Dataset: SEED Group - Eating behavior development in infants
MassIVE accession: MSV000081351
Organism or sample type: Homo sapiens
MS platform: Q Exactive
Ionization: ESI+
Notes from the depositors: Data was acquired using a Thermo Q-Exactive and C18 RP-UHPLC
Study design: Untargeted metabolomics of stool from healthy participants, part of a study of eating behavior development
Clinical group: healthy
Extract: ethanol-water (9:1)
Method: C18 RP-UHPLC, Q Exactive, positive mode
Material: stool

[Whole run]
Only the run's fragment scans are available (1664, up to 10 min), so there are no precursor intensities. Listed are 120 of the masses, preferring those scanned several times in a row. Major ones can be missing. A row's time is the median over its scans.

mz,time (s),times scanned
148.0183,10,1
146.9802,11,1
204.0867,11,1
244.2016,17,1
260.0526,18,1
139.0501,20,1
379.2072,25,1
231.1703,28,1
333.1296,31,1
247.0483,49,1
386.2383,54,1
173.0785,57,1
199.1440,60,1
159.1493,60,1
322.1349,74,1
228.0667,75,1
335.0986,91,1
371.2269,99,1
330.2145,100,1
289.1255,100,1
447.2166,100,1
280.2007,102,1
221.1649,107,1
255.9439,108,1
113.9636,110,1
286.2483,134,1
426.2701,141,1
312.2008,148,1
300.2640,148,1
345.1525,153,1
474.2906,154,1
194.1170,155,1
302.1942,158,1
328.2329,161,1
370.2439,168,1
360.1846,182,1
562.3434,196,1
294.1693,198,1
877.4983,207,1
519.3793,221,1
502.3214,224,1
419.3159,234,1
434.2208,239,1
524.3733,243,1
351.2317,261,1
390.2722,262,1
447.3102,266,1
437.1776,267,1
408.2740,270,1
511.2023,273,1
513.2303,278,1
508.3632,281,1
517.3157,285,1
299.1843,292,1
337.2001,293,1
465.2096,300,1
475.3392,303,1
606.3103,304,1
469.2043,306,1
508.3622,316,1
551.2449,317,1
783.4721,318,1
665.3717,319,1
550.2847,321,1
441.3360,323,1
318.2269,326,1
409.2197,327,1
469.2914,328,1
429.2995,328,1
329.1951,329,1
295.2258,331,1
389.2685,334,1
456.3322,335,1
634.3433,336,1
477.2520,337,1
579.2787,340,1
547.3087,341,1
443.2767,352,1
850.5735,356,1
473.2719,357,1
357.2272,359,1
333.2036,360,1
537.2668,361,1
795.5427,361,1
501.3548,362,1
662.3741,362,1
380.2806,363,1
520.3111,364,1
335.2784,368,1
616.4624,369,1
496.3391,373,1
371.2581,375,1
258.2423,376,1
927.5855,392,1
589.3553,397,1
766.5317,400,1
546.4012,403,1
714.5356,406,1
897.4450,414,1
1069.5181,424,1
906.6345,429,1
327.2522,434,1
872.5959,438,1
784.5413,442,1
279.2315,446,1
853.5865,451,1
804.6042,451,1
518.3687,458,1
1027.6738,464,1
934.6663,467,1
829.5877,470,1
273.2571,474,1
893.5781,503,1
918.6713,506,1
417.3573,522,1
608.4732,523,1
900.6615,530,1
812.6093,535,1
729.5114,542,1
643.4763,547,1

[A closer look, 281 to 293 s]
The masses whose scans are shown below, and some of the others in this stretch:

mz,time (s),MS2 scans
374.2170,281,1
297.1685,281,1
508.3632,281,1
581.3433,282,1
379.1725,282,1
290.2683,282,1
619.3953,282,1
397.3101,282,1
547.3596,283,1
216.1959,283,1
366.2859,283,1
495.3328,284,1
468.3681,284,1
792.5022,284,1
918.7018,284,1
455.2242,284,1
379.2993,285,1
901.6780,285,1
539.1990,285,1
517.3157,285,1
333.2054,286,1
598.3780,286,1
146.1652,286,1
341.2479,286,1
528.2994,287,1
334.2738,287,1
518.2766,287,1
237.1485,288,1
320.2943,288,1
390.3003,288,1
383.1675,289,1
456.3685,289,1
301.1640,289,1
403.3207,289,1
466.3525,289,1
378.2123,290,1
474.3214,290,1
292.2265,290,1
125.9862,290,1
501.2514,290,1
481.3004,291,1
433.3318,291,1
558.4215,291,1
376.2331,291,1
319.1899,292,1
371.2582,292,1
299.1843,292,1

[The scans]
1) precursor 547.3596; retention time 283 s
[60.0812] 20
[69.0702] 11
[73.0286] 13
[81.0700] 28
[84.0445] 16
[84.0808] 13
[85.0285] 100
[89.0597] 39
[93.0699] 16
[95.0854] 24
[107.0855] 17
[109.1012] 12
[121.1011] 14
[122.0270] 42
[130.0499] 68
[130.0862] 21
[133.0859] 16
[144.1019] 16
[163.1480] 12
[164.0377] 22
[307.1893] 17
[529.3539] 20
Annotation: Fragments with one fitting formula: 163.1480 C12H19+, 144.1019 C7H14NO2+, 130.0862 C6H12NO2+, 130.0499 C5H8NO3+, 121.1011 C9H13+, 109.1012 C8H13+, 107.0855 C8H11+, 95.0854 C7H11+, 93.0699 C7H9+, 89.0597 C4H9O2+, 85.0285 C4H5O2+, 84.0808 C5H10N+, 84.0445 C4H6NO+, 81.0700 C6H9+, 73.0286 C3H5O2+, 69.0702 C5H9+, 60.0812 C3H10N+. Possible markers: 89.0597 (polyethylene glycol unit), 85.0285 (the acylcarnitine marker), 84.0445 (glutamate or glutamine fragment). No confident formula. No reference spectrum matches.

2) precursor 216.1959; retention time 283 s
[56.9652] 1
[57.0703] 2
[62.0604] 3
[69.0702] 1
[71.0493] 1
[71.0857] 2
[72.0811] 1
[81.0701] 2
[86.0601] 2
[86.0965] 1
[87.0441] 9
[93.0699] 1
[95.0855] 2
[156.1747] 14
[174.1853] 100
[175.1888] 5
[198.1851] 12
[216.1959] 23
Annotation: Composition C12H26NO2+; not identified further. Estimated probability 1.00.
Peaks:
  m/z 87.0441 C4H7O2+ (C8H19N lost)
  m/z 156.1747 C10H22N+ (C2H4O2 lost)
  m/z 174.1853 C10H24NO+ (C2H2O lost)
  m/z 198.1851 C12H24NO+ (H2O lost)
  m/z 216.1959 precursor

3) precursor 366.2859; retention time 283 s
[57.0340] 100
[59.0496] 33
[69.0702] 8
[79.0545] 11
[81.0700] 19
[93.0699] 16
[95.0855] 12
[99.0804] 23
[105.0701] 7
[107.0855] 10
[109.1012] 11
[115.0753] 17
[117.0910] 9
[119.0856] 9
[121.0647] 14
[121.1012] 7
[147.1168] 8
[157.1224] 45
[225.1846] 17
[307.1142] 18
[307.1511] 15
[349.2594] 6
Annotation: Ion C18H40NO6+, likely [M+NH4]+ of C18H36O6; structure open. Estimated probability 0.90.
Ranked candidates for C18H36O6 [M+NH4]+:
  1,5,9,13,17,21-hexaoxacyclotetracosane, C1COCCCOCCCOCCCOCCCOCCCOC1 (0.08)
  CC1COC(C)COC(C)COC(C)COC(C)COC(C)CO1 (0.06)
  C=CCOCC(C)OCC(C)OCC(C)OCC(C)OCC(C)O (0.04)
  something else (0.82)
Peaks:
  m/z 57.0340 C3H5O+
  m/z 59.0496 C3H7O+
  m/z 69.0702 C5H9+
  m/z 79.0545 C6H7+
  m/z 81.0700 C6H9+
  m/z 93.0699 C7H9+
  m/z 95.0855 C7H11+
  m/z 99.0804 C6H11O+
  m/z 105.0701 C8H9+
  m/z 107.0855 C8H11+
  m/z 109.1012 C8H13+
  m/z 115.0753 C6H11O2+
  m/z 117.0910 C6H13O2+
  m/z 119.0856 C9H11+
  m/z 121.0647 C8H9O+
  m/z 121.1012 C9H13+
  m/z 147.1168 C11H15+
  m/z 157.1224 C9H17O2+
  m/z 349.2594 C18H37O6+ (NH3 lost)

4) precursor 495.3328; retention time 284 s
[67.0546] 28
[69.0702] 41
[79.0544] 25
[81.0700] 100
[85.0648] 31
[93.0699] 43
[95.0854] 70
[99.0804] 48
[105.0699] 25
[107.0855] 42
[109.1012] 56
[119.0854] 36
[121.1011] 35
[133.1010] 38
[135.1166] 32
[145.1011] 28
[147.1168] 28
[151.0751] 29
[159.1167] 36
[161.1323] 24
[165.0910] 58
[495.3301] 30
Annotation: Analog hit: carbenoxolone | CC1(C(=O)O)CCC2(C)CCC3(C)C(=CC(=O)C4C5(C)CCC(OC(=O)CCC(=O)O)C(C)(C)C5CCC43C)C2C1 | [M+H]+ | delta -76.0313 | -C6H4. Ion C28H47O7+, neutral C28H46O7. The formula is firmer than the structure.
Peaks:
  m/z 67.0546 C5H7+
  m/z 69.0702 C5H9+
  m/z 79.0544 C6H7+
  m/z 81.0700 C6H9+
  m/z 85.0648 C5H9O+
  m/z 93.0699 C7H9+
  m/z 95.0854 C7H11+
  m/z 99.0804 C6H11O+
  m/z 105.0699 C8H9+
  m/z 107.0855 C8H11+
  m/z 109.1012 C8H13+
  m/z 119.0854 C9H11+
  m/z 121.1011 C9H13+
  m/z 135.1166 C10H15+
  m/z 145.1011 C11H13+
  m/z 147.1168 C11H15+
  m/z 159.1167 C12H15+
  m/z 161.1323 C12H17+
  m/z 495.3301 precursor

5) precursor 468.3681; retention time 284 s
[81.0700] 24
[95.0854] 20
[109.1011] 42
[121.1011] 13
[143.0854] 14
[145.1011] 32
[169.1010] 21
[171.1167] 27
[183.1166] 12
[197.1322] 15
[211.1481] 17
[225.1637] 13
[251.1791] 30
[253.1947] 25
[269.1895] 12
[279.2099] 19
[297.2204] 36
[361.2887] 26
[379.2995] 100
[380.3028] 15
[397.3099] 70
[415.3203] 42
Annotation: Ion C27H50NO5+, likely [M+NH4]+ of C27H46O5; structure open. Estimated probability 0.95. Likely class: Steroids and steroid derivatives.
Peaks:
  m/z 81.0700 C6H9+
  m/z 95.0854 C7H11+
  m/z 109.1011 C8H13+
  m/z 121.1011 C9H13+
  m/z 143.0854 C11H11+
  m/z 145.1011 C11H13+
  m/z 169.1010 C13H13+
  m/z 171.1167 C13H15+
  m/z 183.1166 C14H15+
  m/z 197.1322 C15H17+
  m/z 211.1481 C16H19+
  m/z 225.1637 C17H21+
  m/z 251.1791 C19H23+
  m/z 253.1947 C19H25+
  m/z 379.2995 C27H39O+
  m/z 397.3099 C27H41O2+
  m/z 415.3203 C27H43O3+ (2 H2O + NH3 lost)

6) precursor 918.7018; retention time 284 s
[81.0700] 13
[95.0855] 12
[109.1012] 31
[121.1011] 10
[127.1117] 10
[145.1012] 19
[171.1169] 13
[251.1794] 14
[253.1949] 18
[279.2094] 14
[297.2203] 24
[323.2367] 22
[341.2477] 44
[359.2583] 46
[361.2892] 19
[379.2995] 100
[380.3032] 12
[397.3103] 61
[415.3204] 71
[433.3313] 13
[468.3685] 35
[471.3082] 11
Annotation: Comes out with scan 5, and together they fit one molecule, C27H46O5, as [M+NH4]+ there and [2M+NH4]+ here. Going by this scan only: Fragments with one fitting formula: 171.1169 C13H15+, 145.1012 C11H13+, 127.1117 C8H15O+, 121.1011 C9H13+, 109.1012 C8H13+, 95.0855 C7H11+, 81.0700 C6H9+. No confident formula. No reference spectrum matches.

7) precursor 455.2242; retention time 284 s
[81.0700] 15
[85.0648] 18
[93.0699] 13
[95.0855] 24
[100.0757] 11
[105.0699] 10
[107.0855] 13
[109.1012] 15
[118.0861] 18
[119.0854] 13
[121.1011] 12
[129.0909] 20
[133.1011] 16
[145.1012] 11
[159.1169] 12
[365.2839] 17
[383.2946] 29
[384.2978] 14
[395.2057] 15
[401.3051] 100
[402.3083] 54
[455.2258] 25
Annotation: Ion C21H36NaO9+, likely [M+Na]+ of C21H36O9; structure open.

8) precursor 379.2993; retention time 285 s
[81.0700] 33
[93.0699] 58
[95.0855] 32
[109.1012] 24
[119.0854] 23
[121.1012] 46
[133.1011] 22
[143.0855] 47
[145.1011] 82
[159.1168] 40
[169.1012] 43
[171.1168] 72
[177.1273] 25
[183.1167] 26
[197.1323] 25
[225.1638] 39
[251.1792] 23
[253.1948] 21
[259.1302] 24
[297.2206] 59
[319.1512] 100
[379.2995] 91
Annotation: Composition C27H39O+; not identified further. Estimated probability 1.00. Likely class: Steroids and steroid derivatives.
Peaks:
  m/z 81.0700 C6H9+
  m/z 93.0699 C7H9+
  m/z 95.0855 C7H11+
  m/z 109.1012 C8H13+
  m/z 119.0854 C9H11+
  m/z 121.1012 C9H13+
  m/z 143.0855 C11H11+
  m/z 145.1011 C11H13+
  m/z 159.1168 C12H15+
  m/z 169.1012 C13H13+
  m/z 171.1168 C13H15+
  m/z 177.1273 C12H17O+
  m/z 183.1167 C14H15+ (C13H24O lost)
  m/z 197.1323 C15H17+ (C12H22O lost)
  m/z 225.1638 C17H21+ (C10H18O lost)
  m/z 251.1792 C19H23+ (C8H16O lost)
  m/z 253.1948 C19H25+ (C8H14O lost)
  m/z 297.2206 C21H29O+ (C6H10 lost)
  m/z 379.2995 precursor

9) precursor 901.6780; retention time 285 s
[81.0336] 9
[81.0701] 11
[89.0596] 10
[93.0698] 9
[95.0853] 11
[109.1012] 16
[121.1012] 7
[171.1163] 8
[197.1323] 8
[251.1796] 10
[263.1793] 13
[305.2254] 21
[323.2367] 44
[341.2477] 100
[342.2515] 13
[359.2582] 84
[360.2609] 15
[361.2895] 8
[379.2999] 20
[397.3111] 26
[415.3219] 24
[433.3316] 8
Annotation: Fragments with one fitting formula: 171.1163 C13H15+, 121.1012 C9H13+, 109.1012 C8H13+, 95.0853 C7H11+, 93.0698 C7H9+, 89.0596 C4H9O2+, 81.0701 C6H9+, 81.0336 C5H5O+. No confident formula. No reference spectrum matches.

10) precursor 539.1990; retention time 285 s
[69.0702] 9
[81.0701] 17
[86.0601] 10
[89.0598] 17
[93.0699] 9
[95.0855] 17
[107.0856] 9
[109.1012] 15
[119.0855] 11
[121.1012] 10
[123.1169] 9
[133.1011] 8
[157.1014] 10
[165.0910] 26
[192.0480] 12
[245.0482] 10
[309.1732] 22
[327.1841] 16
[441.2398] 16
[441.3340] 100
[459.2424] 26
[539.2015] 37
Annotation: Precursor loses SO3 to 459.2424. Fragments with one fitting formula: 157.1014 C12H13+, 123.1169 C9H15+, 121.1012 C9H13+, 119.0855 C9H11+, 109.1012 C8H13+, 107.0856 C8H11+, 95.0855 C7H11+, 93.0699 C7H9+, 89.0598 C4H9O2+, 86.0601 C4H8NO+, 81.0701 C6H9+, 69.0702 C5H9+. Possible markers: 89.0598 (polyethylene glycol unit). No confident formula. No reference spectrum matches.

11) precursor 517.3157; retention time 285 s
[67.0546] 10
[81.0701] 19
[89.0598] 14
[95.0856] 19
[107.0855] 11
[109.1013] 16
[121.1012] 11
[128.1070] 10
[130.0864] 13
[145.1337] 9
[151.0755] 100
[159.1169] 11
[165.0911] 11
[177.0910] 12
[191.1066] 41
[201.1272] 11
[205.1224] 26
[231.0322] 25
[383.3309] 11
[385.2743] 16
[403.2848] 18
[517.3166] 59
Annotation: Elutes with scan 4, and the two masses fit one molecule, C28H46O7, as [M+H]+ there and [M+Na]+ here. So this ion is probably C28H46NaO7+.
Peaks:
  m/z 67.0546 C5H7+
  m/z 81.0701 C6H9+
  m/z 95.0856 C7H11+
  m/z 107.0855 C8H11+
  m/z 109.1013 C8H13+
  m/z 121.1012 C9H13+
  m/z 151.0755 C9H11O2+
  m/z 159.1169 C12H15+
  m/z 165.0911 C10H13O2+
  m/z 177.0910 C11H13O2+
  m/z 191.1066 C12H15O2+
  m/z 201.1272 C14H17O+
  m/z 205.1224 C13H17O2+
  m/z 385.2743 C25H37O3+
  m/z 403.2848 C25H39O4+ (C3H7NaO3 lost)
  m/z 517.3166 precursor

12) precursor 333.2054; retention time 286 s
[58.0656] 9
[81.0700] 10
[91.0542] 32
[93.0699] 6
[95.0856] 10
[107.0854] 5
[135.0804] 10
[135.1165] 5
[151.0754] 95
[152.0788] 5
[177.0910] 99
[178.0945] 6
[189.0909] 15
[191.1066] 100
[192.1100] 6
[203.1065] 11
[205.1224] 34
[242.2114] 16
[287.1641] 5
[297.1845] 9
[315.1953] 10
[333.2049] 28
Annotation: Ion C20H29O4+, likely [M+H]+ of C20H28O4; structure open. Estimated probability 0.90.
Ranked candidates for C20H28O4 [M+H]+:
  7'-carboxy-gamma-tocotrienol, CC(=CCCC1(C)CCc2cc(O)c(C)c(C)c2O1)CCC(=O)O (0.39)
  CCOC(=O)C(C)=CCCC1(C)CCc2cc(O)c(C)c(C)c2O1 (0.11)
  something else (0.50)
Peaks:
  m/z 81.0700 C6H9+
  m/z 91.0542 C7H7+
  m/z 93.0699 C7H9+
  m/z 95.0856 C7H11+
  m/z 107.0854 C8H11+
  m/z 135.0804 C9H11O+ (C11H18O3 lost)
  m/z 135.1165 C10H15+ (C10H14O4 lost)
  m/z 151.0754 C9H11O2+ (C11H18O2 lost)
  m/z 177.0910 C11H13O2+ (C9H16O2 lost)
  m/z 189.0909 C12H13O2+ (C8H16O2 lost)
  m/z 191.1066 C12H15O2+ (C8H14O2 lost)
  m/z 203.1065 C13H15O2+ (C7H14O2 lost)
  m/z 205.1224 C13H17O2+ (C7H12O2 lost)
  m/z 287.1641 C18H23O3+ (C2H6O lost)
  m/z 297.1845 C20H25O2+ (2 H2O lost)
  m/z 315.1953 C20H27O3+ (H2O lost)
  m/z 333.2049 precursor

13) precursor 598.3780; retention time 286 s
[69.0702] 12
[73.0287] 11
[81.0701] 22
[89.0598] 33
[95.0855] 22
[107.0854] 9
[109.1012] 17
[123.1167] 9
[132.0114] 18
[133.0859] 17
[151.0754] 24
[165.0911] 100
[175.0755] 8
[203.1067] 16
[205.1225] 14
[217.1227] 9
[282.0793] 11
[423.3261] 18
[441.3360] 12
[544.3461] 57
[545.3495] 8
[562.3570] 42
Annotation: Precursor loses 2 H2O to 562.3570, 3 H2O to 544.3461. Fragments with one fitting formula: 123.1167 C9H15+, 109.1012 C8H13+, 107.0854 C8H11+, 95.0855 C7H11+, 89.0598 C4H9O2+, 81.0701 C6H9+, 73.0287 C3H5O2+, 69.0702 C5H9+. Possible markers: 89.0598 (polyethylene glycol unit). No confident formula. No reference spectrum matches.

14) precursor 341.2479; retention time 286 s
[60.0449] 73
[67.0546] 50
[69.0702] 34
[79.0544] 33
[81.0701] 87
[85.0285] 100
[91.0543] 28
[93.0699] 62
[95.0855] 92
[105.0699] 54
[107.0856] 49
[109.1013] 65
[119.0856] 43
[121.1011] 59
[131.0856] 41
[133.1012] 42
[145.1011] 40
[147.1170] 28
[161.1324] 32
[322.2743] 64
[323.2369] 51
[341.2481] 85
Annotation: Composition C23H33O2+; not identified further. Estimated probability 0.95.
Peaks:
  m/z 67.0546 C5H7+
  m/z 69.0702 C5H9+
  m/z 79.0544 C6H7+
  m/z 81.0701 C6H9+
  m/z 85.0285 C4H5O2+
  m/z 91.0543 C7H7+
  m/z 93.0699 C7H9+
  m/z 95.0855 C7H11+
  m/z 105.0699 C8H9+
  m/z 107.0856 C8H11+
  m/z 109.1013 C8H13+
  m/z 119.0856 C9H11+
  m/z 121.1011 C9H13+
  m/z 131.0856 C10H11+
  m/z 145.1011 C11H13+ (C12H20O2 lost)
  m/z 147.1170 C11H15+ (C12H18O2 lost)
  m/z 161.1324 C12H17+ (C11H16O2 lost)
  m/z 323.2369 C23H31O+ (H2O lost)
  m/z 341.2481 precursor

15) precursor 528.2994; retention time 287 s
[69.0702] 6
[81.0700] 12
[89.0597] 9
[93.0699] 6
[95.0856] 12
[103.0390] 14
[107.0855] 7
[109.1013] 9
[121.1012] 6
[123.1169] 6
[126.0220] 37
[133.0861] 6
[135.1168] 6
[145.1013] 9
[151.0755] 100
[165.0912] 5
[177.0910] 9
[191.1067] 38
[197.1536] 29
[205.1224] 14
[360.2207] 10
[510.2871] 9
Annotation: Ion C27H46NO7S+, likely [M+H]+ of C27H45NO7S; structure open. Estimated probability 0.91.
Peaks:
  m/z 69.0702 C5H9+
  m/z 81.0700 C6H9+
  m/z 93.0699 C7H9+
  m/z 95.0856 C7H11+
  m/z 103.0390 C4H7O3+
  m/z 107.0855 C8H11+
  m/z 109.1013 C8H13+
  m/z 121.1012 C9H13+
  m/z 123.1169 C9H15+
  m/z 126.0220 C2H8NO3S+
  m/z 135.1168 C10H15+
  m/z 145.1013 C11H13+
  m/z 151.0755 C9H11O2+
  m/z 165.0912 C10H13O2+
  m/z 177.0910 C11H13O2+
  m/z 191.1067 C12H15O2+
  m/z 197.1536 C12H21O2+
  m/z 205.1224 C13H17O2+
  m/z 360.2207 C18H34NO4S+ (C9H12O3 lost)
  m/z 510.2871 C27H44NO6S+ (H2O lost)

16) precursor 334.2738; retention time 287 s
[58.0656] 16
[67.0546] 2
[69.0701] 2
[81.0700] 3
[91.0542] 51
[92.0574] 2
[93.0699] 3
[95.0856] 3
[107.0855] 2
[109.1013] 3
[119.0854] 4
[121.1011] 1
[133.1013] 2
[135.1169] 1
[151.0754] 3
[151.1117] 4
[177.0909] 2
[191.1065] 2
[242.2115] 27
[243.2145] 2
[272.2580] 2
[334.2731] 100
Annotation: Ion C21H36NO2+, likely [M]+ of C21H36NO2; structure open. Estimated probability 0.91.
Ranked candidates for C21H36NO2 [M]+:
  C[N+](C)(CCCCCCCCCCCC(=O)O)Cc1ccccc1 (in silico) (0.22)
  something else (0.78)
Peaks:
  m/z 58.0656 C3H8N+
  m/z 81.0700 C6H9+
  m/z 91.0542 C7H7+
  m/z 93.0699 C7H9+
  m/z 95.0856 C7H11+
  m/z 107.0855 C8H11+
  m/z 109.1013 C8H13+
  m/z 119.0854 C9H11+
  m/z 151.0754 C9H11O2+ (C12H25N lost)
  m/z 151.1117 C10H15O+ (C11H21NO lost)
  m/z 177.0909 C11H13O2+ (C10H23N lost)
  m/z 242.2115 C14H28NO2+ (C7H8 lost)
  m/z 334.2731 precursor

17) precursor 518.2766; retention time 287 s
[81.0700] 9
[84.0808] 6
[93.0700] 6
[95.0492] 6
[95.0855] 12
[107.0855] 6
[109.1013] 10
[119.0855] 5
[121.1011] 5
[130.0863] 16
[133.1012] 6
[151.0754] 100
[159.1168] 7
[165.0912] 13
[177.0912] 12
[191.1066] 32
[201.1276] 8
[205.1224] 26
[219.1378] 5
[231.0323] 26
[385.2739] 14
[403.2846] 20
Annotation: Fragments with one fitting formula: 159.1168 C12H15+, 130.0863 C6H12NO2+, 121.1011 C9H13+, 119.0855 C9H11+, 109.1013 C8H13+, 107.0855 C8H11+, 95.0855 C7H11+, 95.0492 C6H7O+, 93.0700 C7H9+, 84.0808 C5H10N+, 81.0700 C6H9+. Ranked ion formulas (unconfirmed): C28H40NO8+, score 0.17. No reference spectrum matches.

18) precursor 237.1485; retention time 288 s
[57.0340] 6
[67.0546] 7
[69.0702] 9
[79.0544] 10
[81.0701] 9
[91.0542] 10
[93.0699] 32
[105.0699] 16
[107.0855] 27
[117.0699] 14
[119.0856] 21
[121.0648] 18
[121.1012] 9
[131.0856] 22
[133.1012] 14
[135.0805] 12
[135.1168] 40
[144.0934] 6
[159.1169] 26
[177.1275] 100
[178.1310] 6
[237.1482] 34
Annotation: Level 3: related to the [M+H]+ ion of Jasmonic acid, CCC=CCC1C(=O)CCC1CC(=O)O, with +C2H2 (+26.0157 Da). That gives C14H20O3 ([M+H]+). Most simply C2H2 more (two carbons and a double bond), position undetermined. The link is tentative.
Peaks:
  m/z 57.0340 C3H5O+ (C11H16O2 lost)
  m/z 67.0546 C5H7+ (C9H14O3 lost)
  m/z 69.0702 C5H9+ (C9H12O3 lost)
  m/z 79.0544 C6H7+ (C8H14O3 lost)
  m/z 81.0701 C6H9+ (C8H12O3 lost)
  m/z 91.0542 C7H7+ (C7H14O3 lost)
  m/z 93.0699 C7H9+ (C7H12O3 lost)
  m/z 105.0699 C8H9+ (C6H12O3 lost)
  m/z 107.0855 C8H11+ (C6H10O3 lost)
  m/z 117.0699 C9H9+ (C5H12O3 lost)
  m/z 119.0856 C9H11+ (C5H10O3 lost)
  m/z 121.0648 C8H9O+ (C6H12O2 lost)
  m/z 121.1012 C9H13+ (C5H8O3 lost)
  m/z 131.0856 C10H11+ (C4H10O3 lost)
  m/z 135.0805 C9H11O+ (C5H10O2 lost)
  m/z 135.1168 C10H15+ (C4H6O3 lost)
  m/z 159.1169 C12H15+ (C2H6O3 lost)
  m/z 177.1275 C12H17O+ (C2H4O2 lost)
  m/z 237.1482 precursor

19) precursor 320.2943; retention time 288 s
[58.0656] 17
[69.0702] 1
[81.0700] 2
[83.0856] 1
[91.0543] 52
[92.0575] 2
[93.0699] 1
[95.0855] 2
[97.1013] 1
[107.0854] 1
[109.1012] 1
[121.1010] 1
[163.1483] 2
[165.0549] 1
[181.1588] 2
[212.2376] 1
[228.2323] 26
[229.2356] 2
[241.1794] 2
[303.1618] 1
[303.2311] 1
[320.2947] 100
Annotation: Ion C21H38NO+, likely [M]+ of C21H38NO; structure open. Estimated probability 0.93. Likely class: Benzene and substituted derivatives.
Ranked candidates for C21H38NO [M]+:
  benzyl-(12-hydroxydodecyl)-dimethylazanium, C[N+](C)(CCCCCCCCCCCCO)Cc1ccccc1 (0.48)
  benzyl-(2-hydroxydodecyl)-dimethylazanium, CCCCCCCCCCC(O)C[N+](C)(C)Cc1ccccc1 (0.12)
  benzyl-(11-hydroxydodecyl)-dimethylazanium, CC(O)CCCCCCCCCC[N+](C)(C)Cc1ccccc1 (0.10)
  something else (0.30)
Peaks:
  m/z 58.0656 C3H8N+
  m/z 91.0543 C7H7+
  m/z 228.2323 C14H30NO+ (C7H8 lost)
  m/z 320.2947 precursor

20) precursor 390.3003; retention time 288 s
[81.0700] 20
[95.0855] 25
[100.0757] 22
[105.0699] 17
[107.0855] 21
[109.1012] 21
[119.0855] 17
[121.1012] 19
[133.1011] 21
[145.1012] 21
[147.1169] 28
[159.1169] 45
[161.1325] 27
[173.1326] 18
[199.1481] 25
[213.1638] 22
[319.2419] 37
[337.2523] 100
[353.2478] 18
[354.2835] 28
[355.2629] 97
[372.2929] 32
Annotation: Composition C24H40NO3+; not identified further. Estimated probability 1.00.
Peaks:
  m/z 81.0700 C6H9+
  m/z 95.0855 C7H11+
  m/z 100.0757 C5H10NO+
  m/z 105.0699 C8H9+
  m/z 107.0855 C8H11+
  m/z 109.1012 C8H13+
  m/z 119.0855 C9H11+
  m/z 121.1012 C9H13+
  m/z 145.1012 C11H13+
  m/z 147.1169 C11H15+
  m/z 159.1169 C12H15+
  m/z 161.1325 C12H17+
  m/z 173.1326 C13H17+
  m/z 199.1481 C15H19+ (C9H21NO3 lost)
  m/z 213.1638 C16H21+ (C8H19NO3 lost)
  m/z 319.2419 C24H31+
  m/z 337.2523 C24H33O+ (2 H2O + NH3 lost)
  m/z 355.2629 C24H35O2+ (H2O + NH3 lost)

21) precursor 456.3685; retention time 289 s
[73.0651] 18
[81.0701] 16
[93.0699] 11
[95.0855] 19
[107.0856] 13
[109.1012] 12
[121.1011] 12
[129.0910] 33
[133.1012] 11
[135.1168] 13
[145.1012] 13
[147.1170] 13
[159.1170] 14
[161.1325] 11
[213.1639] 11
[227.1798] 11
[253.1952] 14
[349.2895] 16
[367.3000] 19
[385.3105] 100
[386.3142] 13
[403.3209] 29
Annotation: Composition C26H50NO5+; not identified further. Estimated probability 0.99.
Peaks:
  m/z 73.0651 C4H9O+
  m/z 81.0701 C6H9+
  m/z 93.0699 C7H9+
  m/z 95.0855 C7H11+
  m/z 107.0856 C8H11+
  m/z 109.1012 C8H13+
  m/z 121.1011 C9H13+
  m/z 129.0910 C7H13O2+
  m/z 135.1168 C10H15+
  m/z 145.1012 C11H13+
  m/z 147.1170 C11H15+
  m/z 159.1170 C12H15+
  m/z 161.1325 C12H17+
  m/z 213.1639 C16H21+
  m/z 227.1798 C17H23+
  m/z 367.3000 C26H39O+
  m/z 385.3105 C26H41O2+
  m/z 403.3209 C26H43O3+ (2 H2O + NH3 lost)

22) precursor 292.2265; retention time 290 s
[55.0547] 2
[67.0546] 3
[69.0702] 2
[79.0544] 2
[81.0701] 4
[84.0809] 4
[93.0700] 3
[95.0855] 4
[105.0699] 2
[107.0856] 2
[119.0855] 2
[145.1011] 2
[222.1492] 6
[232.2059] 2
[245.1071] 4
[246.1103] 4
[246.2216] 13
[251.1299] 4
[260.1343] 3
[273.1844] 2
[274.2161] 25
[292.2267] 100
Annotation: Composition C18H30NO2+; not identified further. Estimated probability 0.99.
Peaks:
  m/z 55.0547 C4H7+
  m/z 67.0546 C5H7+
  m/z 69.0702 C5H9+
  m/z 79.0544 C6H7+
  m/z 81.0701 C6H9+
  m/z 84.0809 C5H10N+
  m/z 93.0700 C7H9+ (C11H21NO2 lost)
  m/z 95.0855 C7H11+ (C11H19NO2 lost)
  m/z 105.0699 C8H9+ (C10H21NO2 lost)
  m/z 107.0856 C8H11+ (C10H19NO2 lost)
  m/z 119.0855 C9H11+ (C9H19NO2 lost)
  m/z 145.1011 C11H13+ (C7H17NO2 lost)
  m/z 222.1492 C13H20NO2+ (C5H10 lost)
  m/z 232.2059 C16H26N+ (C2H4O2 lost)
  m/z 246.2216 C17H28N+ (CH2O2 lost)
  m/z 274.2161 C18H28NO+ (H2O lost)
  m/z 292.2267 precursor

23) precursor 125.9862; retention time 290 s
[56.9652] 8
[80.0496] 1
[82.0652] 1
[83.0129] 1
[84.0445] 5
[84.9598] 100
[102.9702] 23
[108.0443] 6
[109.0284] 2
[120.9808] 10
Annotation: Probably not a sample metabolite as such: calcium adduct ion, CaC3H4NO2+. Estimated probability 0.65.

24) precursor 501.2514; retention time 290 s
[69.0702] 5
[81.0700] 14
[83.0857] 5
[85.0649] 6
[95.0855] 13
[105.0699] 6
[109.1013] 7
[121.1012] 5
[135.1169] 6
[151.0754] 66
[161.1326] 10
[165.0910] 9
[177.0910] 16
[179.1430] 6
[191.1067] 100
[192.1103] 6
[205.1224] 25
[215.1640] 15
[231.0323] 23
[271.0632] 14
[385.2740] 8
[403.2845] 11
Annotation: Fragments with one fitting formula: 161.1326 C12H17+, 135.1169 C10H15+, 109.1013 C8H13+, 105.0699 C8H9+, 95.0855 C7H11+, 85.0649 C5H9O+, 81.0700 C6H9+, 69.0702 C5H9+. Ranked ion formulas (unconfirmed): C25H41O8S+, score 0.34. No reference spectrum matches.

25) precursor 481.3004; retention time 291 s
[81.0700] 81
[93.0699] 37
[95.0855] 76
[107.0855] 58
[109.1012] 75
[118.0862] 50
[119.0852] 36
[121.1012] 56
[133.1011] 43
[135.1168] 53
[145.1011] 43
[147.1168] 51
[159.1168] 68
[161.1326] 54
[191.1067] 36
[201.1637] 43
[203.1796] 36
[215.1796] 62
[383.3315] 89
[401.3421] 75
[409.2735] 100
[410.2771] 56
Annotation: Tentative composition C27H45O5S+. A better scan would help confirm this. Estimated probability 0.76.
Peaks:
  m/z 81.0700 C6H9+
  m/z 93.0699 C7H9+
  m/z 95.0855 C7H11+
  m/z 107.0855 C8H11+
  m/z 109.1012 C8H13+
  m/z 119.0852 C9H11+
  m/z 121.1012 C9H13+
  m/z 135.1168 C10H15+
  m/z 145.1011 C11H13+
  m/z 147.1168 C11H15+
  m/z 159.1168 C12H15+
  m/z 161.1326 C12H17+
  m/z 191.1067 C12H15O2+
  m/z 201.1637 C15H21+
  m/z 203.1796 C15H23+
  m/z 215.1796 C16H23+
  m/z 383.3315 C27H43O+ (H2O4S lost)
  m/z 401.3421 C27H45O2+ (SO3 lost)
  m/z 409.2735 C27H37O3+

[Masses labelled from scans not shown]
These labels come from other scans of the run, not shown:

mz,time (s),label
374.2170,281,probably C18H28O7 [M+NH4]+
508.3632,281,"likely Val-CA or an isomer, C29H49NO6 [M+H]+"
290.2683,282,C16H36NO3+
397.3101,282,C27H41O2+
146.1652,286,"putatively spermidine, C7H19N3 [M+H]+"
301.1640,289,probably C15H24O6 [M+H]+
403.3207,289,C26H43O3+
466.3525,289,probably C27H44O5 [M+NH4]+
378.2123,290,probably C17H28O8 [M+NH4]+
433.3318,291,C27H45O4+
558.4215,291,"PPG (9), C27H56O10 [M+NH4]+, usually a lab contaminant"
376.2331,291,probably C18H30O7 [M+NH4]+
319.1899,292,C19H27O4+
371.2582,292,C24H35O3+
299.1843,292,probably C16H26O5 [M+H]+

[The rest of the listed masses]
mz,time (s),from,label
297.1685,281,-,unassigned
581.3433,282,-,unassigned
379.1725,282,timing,probably [M+Na]+ of the molecule that gives 374.2170 (C18H28O7)
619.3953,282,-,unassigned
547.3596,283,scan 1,unassigned
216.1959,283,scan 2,C12H26NO2+
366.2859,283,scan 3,probably C18H36O6 [M+NH4]+
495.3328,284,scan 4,probably C28H46O7 [M+H]+
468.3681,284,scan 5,probably C27H46O5 [M+NH4]+
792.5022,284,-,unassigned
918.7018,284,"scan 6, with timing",probably [2M+NH4]+ of the molecule that gives 468.3681 (C27H46O5)
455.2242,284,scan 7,probably C21H36O9 [M+Na]+
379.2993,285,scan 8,C27H39O+
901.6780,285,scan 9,unassigned
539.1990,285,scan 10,unassigned
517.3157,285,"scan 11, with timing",probably [M+Na]+ of the molecule that gives 495.3328 (C28H46O7)
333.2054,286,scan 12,probably C20H28O4 [M+H]+
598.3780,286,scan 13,unassigned
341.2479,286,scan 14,C23H33O2+
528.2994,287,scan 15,probably C27H45NO7S [M+H]+
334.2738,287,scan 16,probably C21H36NO2 [M]+
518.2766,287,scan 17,unassigned
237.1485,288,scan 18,probably C14H20O3 [M+H]+
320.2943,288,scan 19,probably C21H38NO [M]+
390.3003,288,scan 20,C24H40NO3+
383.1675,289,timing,probably [M+Na]+ of the molecule that gives 378.2123 (C17H28O8)
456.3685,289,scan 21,C26H50NO5+
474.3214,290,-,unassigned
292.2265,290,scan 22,C18H30NO2+
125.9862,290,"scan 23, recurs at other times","probably a calcium adduct ion (perhaps background, or a peak's tail)"
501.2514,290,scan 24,unassigned
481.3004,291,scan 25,tentatively C27H45O5S+

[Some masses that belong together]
- At 281 s, 2 masses probably come from one molecule, C18H28O7: 374.2170 [M+NH4]+ and 379.1725 [M+Na]+.
- At 284 s, 2 masses probably come from one molecule, C28H46O7: 495.3328 [M+H]+ and 517.3157 [M+Na]+.
- At 284 s, 2 masses probably come from one molecule, C27H46O5: 468.3681 [M+NH4]+ and 918.7018 [2M+NH4]+.
- At 290 s, 2 masses probably come from one molecule, C17H28O8: 378.2123 [M+NH4]+ and 383.1675 [M+Na]+.